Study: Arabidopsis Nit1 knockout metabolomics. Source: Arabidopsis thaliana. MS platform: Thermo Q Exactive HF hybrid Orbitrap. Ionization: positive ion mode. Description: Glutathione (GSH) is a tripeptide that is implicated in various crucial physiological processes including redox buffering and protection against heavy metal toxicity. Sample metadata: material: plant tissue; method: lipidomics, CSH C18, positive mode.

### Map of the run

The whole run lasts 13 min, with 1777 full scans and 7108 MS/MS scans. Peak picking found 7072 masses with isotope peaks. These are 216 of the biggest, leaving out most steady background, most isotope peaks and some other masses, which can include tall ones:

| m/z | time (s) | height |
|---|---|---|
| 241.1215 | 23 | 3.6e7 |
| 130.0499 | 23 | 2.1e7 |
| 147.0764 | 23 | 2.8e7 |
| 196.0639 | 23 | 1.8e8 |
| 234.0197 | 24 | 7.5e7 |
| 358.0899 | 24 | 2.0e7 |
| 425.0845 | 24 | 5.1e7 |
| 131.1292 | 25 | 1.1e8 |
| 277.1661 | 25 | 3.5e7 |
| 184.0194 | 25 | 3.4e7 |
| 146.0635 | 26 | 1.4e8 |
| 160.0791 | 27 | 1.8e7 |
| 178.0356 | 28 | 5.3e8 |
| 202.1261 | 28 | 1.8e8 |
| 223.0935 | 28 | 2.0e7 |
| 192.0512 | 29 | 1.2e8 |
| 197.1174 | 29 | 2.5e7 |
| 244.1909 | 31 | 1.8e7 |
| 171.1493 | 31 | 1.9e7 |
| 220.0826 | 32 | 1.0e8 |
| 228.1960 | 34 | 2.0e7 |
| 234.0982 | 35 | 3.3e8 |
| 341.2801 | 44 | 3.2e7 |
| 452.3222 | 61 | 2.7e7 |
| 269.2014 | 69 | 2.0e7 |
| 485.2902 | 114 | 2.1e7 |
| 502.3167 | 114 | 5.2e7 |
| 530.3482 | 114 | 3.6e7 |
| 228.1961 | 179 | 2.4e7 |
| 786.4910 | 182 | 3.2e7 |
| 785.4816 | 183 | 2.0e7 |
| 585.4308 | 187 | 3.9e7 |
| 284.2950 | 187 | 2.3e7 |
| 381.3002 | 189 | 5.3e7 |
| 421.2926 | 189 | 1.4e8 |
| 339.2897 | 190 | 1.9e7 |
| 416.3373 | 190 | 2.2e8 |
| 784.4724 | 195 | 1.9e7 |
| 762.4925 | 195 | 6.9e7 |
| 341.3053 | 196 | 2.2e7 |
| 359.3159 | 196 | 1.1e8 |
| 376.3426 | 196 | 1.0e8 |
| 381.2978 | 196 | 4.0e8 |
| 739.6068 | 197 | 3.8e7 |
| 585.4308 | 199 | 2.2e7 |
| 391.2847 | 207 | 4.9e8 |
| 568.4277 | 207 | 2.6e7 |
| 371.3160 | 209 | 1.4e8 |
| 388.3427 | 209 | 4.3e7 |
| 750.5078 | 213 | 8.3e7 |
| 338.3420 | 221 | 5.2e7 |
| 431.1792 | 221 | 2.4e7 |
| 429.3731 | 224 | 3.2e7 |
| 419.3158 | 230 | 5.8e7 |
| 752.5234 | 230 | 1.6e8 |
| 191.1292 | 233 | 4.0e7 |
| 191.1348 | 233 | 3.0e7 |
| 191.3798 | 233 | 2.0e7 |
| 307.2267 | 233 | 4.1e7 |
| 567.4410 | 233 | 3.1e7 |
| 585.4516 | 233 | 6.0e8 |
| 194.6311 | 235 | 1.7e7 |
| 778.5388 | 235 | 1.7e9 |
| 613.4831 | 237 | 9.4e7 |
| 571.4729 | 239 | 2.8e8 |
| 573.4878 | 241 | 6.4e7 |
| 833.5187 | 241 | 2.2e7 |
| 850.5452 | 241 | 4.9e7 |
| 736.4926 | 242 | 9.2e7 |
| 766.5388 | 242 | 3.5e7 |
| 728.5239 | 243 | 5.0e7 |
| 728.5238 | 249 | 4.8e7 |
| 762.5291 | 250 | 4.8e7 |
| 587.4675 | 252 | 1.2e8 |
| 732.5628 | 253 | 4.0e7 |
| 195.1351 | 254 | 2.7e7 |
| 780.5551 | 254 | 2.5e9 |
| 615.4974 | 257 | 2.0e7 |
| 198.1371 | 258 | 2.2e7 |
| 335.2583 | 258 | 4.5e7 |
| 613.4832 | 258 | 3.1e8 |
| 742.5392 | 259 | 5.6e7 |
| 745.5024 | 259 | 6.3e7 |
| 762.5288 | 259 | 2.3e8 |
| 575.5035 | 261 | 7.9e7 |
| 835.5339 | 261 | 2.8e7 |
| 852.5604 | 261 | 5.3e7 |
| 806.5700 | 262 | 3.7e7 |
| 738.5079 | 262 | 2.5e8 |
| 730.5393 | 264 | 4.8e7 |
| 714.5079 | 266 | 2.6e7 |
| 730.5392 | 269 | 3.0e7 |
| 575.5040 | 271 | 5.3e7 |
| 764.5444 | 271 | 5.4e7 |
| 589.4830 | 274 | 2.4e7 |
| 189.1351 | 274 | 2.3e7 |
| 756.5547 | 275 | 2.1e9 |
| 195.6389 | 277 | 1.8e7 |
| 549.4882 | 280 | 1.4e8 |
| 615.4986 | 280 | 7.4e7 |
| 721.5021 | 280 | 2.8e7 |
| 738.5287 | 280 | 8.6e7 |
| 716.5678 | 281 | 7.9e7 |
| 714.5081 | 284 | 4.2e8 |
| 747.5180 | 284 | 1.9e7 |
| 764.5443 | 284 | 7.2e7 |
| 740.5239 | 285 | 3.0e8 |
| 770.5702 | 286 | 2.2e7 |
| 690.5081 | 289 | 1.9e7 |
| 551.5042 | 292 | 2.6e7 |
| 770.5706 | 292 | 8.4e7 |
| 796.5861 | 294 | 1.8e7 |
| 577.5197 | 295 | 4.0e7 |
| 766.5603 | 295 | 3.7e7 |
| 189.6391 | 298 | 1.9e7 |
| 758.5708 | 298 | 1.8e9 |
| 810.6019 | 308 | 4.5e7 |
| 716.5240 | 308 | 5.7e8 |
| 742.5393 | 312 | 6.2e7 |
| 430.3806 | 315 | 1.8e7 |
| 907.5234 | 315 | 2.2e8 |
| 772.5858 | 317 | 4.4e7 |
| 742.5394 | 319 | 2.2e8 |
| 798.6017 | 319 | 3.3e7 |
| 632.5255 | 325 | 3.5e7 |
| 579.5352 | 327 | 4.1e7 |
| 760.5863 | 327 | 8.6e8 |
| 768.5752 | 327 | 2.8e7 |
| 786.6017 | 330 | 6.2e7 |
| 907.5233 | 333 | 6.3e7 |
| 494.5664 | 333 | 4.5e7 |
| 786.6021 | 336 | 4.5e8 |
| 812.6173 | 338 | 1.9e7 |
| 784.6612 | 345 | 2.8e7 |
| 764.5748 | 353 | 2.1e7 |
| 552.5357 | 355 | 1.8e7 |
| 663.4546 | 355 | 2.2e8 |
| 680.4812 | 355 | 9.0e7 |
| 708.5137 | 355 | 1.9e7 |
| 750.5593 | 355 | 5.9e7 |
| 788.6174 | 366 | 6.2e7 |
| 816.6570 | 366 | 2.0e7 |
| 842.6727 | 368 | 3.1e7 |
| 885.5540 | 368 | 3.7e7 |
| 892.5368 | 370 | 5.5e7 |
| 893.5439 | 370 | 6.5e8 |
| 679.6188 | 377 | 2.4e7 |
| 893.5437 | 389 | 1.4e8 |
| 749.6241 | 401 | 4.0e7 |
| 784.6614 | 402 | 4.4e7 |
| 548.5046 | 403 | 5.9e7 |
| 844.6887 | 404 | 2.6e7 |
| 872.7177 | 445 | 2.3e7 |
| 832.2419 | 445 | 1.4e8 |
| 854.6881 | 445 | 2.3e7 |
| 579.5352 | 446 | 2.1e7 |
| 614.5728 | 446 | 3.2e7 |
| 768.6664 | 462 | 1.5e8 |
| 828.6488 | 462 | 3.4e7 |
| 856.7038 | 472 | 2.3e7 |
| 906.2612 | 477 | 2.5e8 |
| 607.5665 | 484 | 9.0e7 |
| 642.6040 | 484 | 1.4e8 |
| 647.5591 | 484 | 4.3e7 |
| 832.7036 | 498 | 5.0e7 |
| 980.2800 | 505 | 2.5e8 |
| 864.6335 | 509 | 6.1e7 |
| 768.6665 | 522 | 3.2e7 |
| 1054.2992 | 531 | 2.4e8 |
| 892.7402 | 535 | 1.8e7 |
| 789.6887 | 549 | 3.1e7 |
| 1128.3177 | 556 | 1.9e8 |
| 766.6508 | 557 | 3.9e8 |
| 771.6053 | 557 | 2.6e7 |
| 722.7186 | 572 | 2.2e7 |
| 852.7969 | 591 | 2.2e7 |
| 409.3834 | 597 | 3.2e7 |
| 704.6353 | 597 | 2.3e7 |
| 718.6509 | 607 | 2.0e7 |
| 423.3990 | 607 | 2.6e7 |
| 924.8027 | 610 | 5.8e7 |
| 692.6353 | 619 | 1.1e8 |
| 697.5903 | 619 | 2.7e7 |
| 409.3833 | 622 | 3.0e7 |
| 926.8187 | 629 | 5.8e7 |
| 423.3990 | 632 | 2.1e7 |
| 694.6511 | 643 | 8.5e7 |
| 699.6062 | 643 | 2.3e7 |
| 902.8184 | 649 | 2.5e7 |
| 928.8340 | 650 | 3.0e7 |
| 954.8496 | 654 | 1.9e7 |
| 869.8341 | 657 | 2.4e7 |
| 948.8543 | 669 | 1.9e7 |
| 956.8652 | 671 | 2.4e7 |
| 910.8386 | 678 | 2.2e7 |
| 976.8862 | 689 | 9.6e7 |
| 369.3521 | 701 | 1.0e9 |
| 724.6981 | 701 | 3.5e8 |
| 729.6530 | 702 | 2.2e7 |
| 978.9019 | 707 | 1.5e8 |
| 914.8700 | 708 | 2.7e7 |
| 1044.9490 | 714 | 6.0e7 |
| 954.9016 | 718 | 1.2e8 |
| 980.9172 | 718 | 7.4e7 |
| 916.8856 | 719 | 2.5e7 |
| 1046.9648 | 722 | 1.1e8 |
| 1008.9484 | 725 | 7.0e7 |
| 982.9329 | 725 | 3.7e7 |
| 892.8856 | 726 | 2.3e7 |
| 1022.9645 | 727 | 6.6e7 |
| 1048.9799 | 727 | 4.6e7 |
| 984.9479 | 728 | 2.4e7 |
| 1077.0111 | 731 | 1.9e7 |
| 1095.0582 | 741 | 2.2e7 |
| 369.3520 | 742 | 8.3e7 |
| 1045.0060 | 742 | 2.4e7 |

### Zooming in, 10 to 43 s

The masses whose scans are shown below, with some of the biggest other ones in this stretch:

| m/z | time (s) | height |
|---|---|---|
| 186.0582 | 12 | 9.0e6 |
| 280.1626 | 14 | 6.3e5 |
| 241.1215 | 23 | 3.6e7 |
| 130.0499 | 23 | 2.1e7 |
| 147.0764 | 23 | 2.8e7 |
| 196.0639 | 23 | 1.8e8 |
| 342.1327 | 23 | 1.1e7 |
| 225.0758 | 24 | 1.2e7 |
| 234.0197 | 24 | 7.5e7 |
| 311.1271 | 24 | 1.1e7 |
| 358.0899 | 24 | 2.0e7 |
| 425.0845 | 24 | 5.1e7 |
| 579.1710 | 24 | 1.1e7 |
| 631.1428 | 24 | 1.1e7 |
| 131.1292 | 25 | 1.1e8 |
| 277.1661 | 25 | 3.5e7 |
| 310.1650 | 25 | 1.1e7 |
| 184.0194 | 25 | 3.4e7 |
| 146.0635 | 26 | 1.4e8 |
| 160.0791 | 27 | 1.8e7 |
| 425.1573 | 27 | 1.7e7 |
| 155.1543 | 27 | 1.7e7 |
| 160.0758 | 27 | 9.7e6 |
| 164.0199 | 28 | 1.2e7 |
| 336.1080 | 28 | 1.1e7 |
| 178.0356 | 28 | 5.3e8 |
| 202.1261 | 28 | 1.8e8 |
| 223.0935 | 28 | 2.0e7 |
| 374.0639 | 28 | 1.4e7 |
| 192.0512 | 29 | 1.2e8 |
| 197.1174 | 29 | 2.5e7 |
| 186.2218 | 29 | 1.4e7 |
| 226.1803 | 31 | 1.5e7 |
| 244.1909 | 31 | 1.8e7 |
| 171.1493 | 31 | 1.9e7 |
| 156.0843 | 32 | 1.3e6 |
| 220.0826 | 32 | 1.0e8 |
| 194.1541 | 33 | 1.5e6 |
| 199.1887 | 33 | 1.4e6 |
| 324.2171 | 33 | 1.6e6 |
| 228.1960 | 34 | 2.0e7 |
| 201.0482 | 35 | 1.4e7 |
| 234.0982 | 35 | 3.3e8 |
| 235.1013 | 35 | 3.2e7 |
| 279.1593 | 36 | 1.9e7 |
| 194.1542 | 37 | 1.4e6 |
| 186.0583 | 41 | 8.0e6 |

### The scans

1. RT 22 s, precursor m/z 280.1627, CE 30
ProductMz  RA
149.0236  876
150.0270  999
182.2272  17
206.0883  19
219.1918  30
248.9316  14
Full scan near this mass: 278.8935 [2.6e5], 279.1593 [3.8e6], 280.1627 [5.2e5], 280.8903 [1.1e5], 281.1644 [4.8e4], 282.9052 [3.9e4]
The ion is C16H23O4+. The selected precursor is its M+1 isotope peak.

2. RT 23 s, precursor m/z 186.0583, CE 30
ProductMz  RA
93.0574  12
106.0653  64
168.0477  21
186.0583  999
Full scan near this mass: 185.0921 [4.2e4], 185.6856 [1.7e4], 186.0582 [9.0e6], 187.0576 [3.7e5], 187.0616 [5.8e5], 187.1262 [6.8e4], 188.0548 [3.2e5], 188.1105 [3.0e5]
Tentative composition C8H12NO2S+. The call may need more than this one scan.
Peaks:
  186.0583 = C8H12NO2S+ (precursor)
  168.0477 = C8H10NOS+ (loss of H2O)
  106.0653 = C7H8N+ (loss of CH4O2S)
  93.0574 = C6H7N+•

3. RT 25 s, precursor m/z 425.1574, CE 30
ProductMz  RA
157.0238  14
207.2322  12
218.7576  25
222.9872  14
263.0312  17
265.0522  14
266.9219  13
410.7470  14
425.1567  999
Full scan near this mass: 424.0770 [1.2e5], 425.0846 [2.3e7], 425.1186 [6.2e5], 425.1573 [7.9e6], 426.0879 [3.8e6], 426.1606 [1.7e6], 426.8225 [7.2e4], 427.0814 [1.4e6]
Tentative composition C22H26NaO7+. This scan alone may not settle the call. The spectrum may be mixed.

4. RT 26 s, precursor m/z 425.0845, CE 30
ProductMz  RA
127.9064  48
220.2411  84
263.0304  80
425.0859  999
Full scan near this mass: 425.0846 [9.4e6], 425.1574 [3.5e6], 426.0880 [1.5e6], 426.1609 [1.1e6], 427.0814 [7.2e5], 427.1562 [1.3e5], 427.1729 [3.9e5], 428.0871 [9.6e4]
Tentative composition C20H18NaO9+. This scan alone may not settle the call.

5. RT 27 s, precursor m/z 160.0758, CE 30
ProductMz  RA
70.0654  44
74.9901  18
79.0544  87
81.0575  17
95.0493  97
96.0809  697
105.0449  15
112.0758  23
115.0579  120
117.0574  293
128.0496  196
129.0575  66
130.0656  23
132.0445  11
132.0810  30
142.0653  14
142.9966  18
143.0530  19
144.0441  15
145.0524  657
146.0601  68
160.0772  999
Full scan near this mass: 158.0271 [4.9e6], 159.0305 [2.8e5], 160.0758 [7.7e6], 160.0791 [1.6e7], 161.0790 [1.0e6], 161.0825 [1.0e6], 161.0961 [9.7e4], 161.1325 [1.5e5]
The ion is C10H10NO+. May be an in-source fragment. The spectrum may be mixed.
Peaks:
  160.0772 = C10H10NO+ (precursor)
  146.0601 = C9H8NO+ (loss of CH2)
  145.0524 = C9H7NO+•
  132.0810 = C9H10N+ (loss of CO)
  128.0496 = C9H6N+ (loss of CH4O)
  117.0574 = C8H7N+•
  95.0493 = C6H7O+ (loss of C4H3N)
  79.0544 = C6H7+ (loss of C4H3NO)

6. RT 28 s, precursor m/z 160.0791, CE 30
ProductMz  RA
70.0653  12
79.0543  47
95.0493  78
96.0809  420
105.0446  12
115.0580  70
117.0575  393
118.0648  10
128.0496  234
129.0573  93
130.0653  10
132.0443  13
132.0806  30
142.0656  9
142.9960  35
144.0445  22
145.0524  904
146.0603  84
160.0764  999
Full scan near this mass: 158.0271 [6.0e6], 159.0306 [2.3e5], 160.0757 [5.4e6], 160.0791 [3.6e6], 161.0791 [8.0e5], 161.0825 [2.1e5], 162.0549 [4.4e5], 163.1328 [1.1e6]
Fragments with one fitting formula: 96.0809 C6H10N+. No confident formula. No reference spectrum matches. The spectrum may be mixed.

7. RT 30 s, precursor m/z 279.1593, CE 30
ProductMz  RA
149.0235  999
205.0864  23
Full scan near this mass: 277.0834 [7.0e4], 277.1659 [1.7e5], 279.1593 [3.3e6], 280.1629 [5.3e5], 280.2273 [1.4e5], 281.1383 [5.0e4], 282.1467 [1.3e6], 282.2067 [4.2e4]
[M+H]+ of C16H22O4; a weak lead is Dibutyl phthalate, CCCCOC(=O)c1ccccc1C(=O)OCCCC or something close to it. Likely class: Benzene and substituted derivatives.
Peaks:
  149.0235 = C8H5O3+
Structure candidates for C16H22O4 [M+H]+, most likely first:
  Dibutyl phthalate, CCCCOC(=O)c1ccccc1C(=O)OCCCC, p=0.44
  Diisobutyl phthalate, CC(C)COC(=O)c1ccccc1C(=O)OCC(C)C, p=0.06
  Octyl hydrogen phthalate, CCCCCCCCOC(=O)c1ccccc1C(=O)O, p=0.05
  none of these, p=0.45

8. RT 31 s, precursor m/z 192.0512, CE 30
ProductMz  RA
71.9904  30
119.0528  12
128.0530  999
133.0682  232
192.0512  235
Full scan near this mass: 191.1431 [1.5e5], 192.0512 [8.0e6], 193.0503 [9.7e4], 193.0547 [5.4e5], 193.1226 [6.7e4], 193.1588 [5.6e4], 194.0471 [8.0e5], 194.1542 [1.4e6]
[M+H]+ of C7H13NOS2, probably 1-isothiocyanato-5-(methylsulfinyl)pentane, C[S+]([O-])CCCCCN=C=S. Likely class: Sulfoxides.
Peaks:
  192.0512 = C7H14NOS2+ (precursor)
  133.0682 = C6H13OS+ (loss of CHNS)
  128.0530 = C6H10NS+ (loss of CH4OS)
Structure candidates for C7H13NOS2 [M+H]+, most likely first:
  1-isothiocyanato-5-(methylsulfinyl)pentane, C[S+]([O-])CCCCCN=C=S, p=0.74
  none of these, p=0.26

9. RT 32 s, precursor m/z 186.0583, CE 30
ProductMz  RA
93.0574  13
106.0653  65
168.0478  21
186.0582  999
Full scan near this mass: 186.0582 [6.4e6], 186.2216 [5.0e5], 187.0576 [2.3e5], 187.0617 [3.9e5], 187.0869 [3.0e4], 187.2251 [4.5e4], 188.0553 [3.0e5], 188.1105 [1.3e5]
Tentative composition C8H12NO2S+. The call may need more than this one scan.
Peaks:
  186.0582 = C8H12NO2S+ (precursor)
  168.0478 = C8H10NOS+ (loss of H2O)
  106.0653 = C7H8N+ (loss of CH4O2S)
  93.0574 = C6H7N+•

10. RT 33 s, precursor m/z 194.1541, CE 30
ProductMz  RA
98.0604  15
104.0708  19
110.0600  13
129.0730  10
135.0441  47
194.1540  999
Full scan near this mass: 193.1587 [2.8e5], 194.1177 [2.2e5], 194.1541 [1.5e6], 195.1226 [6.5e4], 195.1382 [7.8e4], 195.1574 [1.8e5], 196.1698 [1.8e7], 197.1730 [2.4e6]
The ion is C12H20NO+. This ion alone may not settle the call.

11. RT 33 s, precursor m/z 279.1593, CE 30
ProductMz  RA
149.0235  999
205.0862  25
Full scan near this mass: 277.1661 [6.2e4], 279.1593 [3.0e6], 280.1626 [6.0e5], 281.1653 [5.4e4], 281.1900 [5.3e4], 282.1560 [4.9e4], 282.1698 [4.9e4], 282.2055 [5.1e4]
[M+H]+ of C16H22O4; a weak lead is Dibutyl phthalate, CCCCOC(=O)c1ccccc1C(=O)OCCCC or something close to it.
Peaks:
  149.0235 = C8H5O3+
Structure candidates for C16H22O4 [M+H]+, most likely first:
  Dibutyl phthalate, CCCCOC(=O)c1ccccc1C(=O)OCCCC, p=0.44
  Diisobutyl phthalate, CC(C)COC(=O)c1ccccc1C(=O)OCC(C)C, p=0.06
  Octyl hydrogen phthalate, CCCCCCCCOC(=O)c1ccccc1C(=O)O, p=0.05
  none of these, p=0.45

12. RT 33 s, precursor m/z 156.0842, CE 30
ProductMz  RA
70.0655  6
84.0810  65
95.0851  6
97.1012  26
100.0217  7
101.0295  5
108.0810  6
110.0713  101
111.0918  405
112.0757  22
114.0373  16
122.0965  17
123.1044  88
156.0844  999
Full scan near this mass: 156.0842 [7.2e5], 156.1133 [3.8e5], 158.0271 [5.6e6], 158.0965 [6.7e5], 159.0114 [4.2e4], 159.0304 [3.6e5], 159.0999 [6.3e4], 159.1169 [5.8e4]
The ion is C8H14NS+. May be an in-source fragment.

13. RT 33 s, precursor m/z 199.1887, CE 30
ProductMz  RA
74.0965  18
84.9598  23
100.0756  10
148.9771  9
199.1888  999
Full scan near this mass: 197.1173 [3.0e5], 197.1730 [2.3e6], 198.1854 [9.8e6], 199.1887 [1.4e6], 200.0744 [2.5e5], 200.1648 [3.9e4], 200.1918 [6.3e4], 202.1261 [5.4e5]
Tentative composition C12H24NO+. The selected precursor is its M+1 isotope peak.

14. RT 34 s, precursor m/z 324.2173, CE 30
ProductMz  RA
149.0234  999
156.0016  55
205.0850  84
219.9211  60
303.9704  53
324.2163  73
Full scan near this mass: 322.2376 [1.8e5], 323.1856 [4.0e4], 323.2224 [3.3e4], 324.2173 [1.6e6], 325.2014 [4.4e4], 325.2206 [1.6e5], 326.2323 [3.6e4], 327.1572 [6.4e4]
Tentative composition C18H30NO4+. Likely class: Benzene and substituted derivatives.
Peaks:
  324.2163 = C18H30NO4+ (precursor)
  149.0234 = C8H5O3+

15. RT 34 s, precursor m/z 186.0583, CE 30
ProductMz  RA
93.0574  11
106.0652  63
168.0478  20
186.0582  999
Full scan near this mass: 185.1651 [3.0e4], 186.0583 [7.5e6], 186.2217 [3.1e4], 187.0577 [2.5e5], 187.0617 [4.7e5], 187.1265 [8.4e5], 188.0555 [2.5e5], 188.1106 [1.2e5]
Tentative composition C8H12NO2S+. The call may need more than this one scan.
Peaks:
  186.0582 = C8H12NO2S+ (precursor)
  168.0478 = C8H10NOS+ (loss of H2O)
  106.0652 = C7H8N+ (loss of CH4O2S)
  93.0574 = C6H7N+•

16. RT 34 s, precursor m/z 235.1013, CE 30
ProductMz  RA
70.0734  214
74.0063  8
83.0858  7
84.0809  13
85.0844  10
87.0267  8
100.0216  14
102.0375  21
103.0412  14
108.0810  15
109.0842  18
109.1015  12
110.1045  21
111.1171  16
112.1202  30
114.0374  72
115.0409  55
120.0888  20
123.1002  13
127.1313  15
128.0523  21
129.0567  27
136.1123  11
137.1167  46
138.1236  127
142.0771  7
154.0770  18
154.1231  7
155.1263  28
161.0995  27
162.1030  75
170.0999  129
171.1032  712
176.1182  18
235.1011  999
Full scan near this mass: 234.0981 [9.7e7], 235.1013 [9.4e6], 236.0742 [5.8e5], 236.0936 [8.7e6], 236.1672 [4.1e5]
The ion is C10H20NOS2+. The selected precursor is its M+1 isotope peak.

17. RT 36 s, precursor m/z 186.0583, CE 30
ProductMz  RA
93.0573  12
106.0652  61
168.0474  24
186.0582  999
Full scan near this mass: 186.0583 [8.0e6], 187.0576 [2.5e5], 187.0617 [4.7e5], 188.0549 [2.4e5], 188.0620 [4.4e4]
Tentative composition C8H12NO2S+. The call may need more than this one scan.
Peaks:
  186.0582 = C8H12NO2S+ (precursor)
  168.0474 = C8H10NOS+ (loss of H2O)
  106.0652 = C7H8N+ (loss of CH4O2S)
  93.0573 = C6H7N+•

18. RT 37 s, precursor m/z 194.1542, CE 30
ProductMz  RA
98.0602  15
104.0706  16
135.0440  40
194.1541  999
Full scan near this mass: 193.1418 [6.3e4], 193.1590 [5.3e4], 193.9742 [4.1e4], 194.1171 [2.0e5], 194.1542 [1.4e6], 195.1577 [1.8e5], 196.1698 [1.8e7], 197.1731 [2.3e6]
Tentative composition C12H20NO+. This ion alone may not settle the call.

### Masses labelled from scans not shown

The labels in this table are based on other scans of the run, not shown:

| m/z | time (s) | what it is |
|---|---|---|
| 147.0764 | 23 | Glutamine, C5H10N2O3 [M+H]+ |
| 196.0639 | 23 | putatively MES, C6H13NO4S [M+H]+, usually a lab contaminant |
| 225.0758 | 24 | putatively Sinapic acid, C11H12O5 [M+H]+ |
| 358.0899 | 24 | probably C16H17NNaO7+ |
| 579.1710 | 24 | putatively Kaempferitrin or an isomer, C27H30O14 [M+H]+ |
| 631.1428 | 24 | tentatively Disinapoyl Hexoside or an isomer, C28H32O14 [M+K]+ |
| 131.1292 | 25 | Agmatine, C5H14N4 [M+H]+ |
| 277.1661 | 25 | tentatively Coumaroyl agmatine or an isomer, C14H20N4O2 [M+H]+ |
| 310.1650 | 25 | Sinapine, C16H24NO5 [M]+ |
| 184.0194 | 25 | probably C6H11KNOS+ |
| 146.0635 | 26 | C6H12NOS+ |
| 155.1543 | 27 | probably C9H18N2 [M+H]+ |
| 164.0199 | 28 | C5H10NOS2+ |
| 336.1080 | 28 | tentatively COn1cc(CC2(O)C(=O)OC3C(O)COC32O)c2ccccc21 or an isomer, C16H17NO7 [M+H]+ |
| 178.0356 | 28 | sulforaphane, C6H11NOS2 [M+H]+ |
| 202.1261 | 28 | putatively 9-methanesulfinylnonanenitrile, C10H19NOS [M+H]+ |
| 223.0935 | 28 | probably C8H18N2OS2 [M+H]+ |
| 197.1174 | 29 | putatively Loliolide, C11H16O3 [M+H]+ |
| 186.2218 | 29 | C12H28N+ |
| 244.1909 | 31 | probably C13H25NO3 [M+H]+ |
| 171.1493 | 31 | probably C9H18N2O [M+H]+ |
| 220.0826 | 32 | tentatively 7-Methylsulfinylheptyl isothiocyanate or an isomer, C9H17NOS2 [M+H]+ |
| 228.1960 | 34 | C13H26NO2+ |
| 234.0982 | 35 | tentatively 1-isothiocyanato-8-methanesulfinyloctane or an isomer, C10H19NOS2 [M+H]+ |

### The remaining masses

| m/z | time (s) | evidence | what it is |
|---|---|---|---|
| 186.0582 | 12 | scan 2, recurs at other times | tentatively C8H12NO2S+ (perhaps background, or a peak's tail) |
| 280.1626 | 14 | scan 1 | perhaps an isotope peak of C16H23O4+ |
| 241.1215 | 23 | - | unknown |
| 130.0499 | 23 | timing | probably [M+H-NH3]+ of the molecule that gives 147.0764 (Glutamine) |
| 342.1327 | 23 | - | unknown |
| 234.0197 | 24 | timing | probably [M+K]+ of the molecule that gives 196.0639 (putatively MES), usually a lab contaminant |
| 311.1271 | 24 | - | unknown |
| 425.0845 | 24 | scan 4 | tentatively C20H18NaO9+ |
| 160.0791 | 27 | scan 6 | unknown |
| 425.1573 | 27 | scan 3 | tentatively C22H26NaO7+ (the spectrum may be mixed) |
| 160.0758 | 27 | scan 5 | C10H10NO+ (the spectrum may be mixed) |
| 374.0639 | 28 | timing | probably [M+K]+ of the molecule that gives 336.1080 (tentatively COn1cc(CC2(O)C(=O)OC3C(O)COC32O)c2ccccc21 or an isomer) |
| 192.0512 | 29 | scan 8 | likely 1-isothiocyanato-5-(methylsulfinyl)pentane, C7H13NOS2 [M+H]+ |
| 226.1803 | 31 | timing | probably [M+H-H2O]+ of the molecule that gives 244.1909 (C13H25NO3) |
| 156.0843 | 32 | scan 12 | probably C8H14NS+ |
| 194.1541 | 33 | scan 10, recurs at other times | probably C12H20NO+ (perhaps background, or a peak's tail) |
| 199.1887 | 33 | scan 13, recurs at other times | perhaps an isotope peak of C12H24NO+ (perhaps background, or a peak's tail) |
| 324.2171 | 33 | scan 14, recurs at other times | tentatively C18H30NO4+ (perhaps background, or a peak's tail) |
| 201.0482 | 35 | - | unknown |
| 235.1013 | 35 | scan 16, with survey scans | probably an isotope peak of 234.0982 |
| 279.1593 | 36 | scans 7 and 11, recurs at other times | tentatively Dibutyl phthalate or an isomer, C16H22O4 [M+H]+, usually a lab contaminant (perhaps background, or a peak's tail) |
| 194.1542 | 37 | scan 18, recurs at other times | tentatively C12H20NO+ (perhaps background, or a peak's tail) |
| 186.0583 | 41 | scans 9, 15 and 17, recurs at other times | tentatively C8H12NO2S+ (perhaps background, or a peak's tail) |

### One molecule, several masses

- At 23 s, 2 masses probably come from one molecule, putatively MES (C6H13NO4S), usually a lab contaminant: 196.0639 [M+H]+ and 234.0197 [M+K]+.
- At 23 s, 2 masses probably come from one molecule, Glutamine (C5H10N2O3): 147.0764 [M+H]+ and 130.0499 [M+H-NH3]+.
- At 28 s, 2 masses probably come from one molecule, tentatively COn1cc(CC2(O)C(=O)OC3C(O)COC32O)c2ccccc21 or an isomer (C16H17NO7): 336.1080 [M+H]+ and 374.0639 [M+K]+.
- At 31 s, 2 masses probably come from one molecule, C13H25NO3: 244.1909 [M+H]+ and 226.1803 [M+H-H2O]+.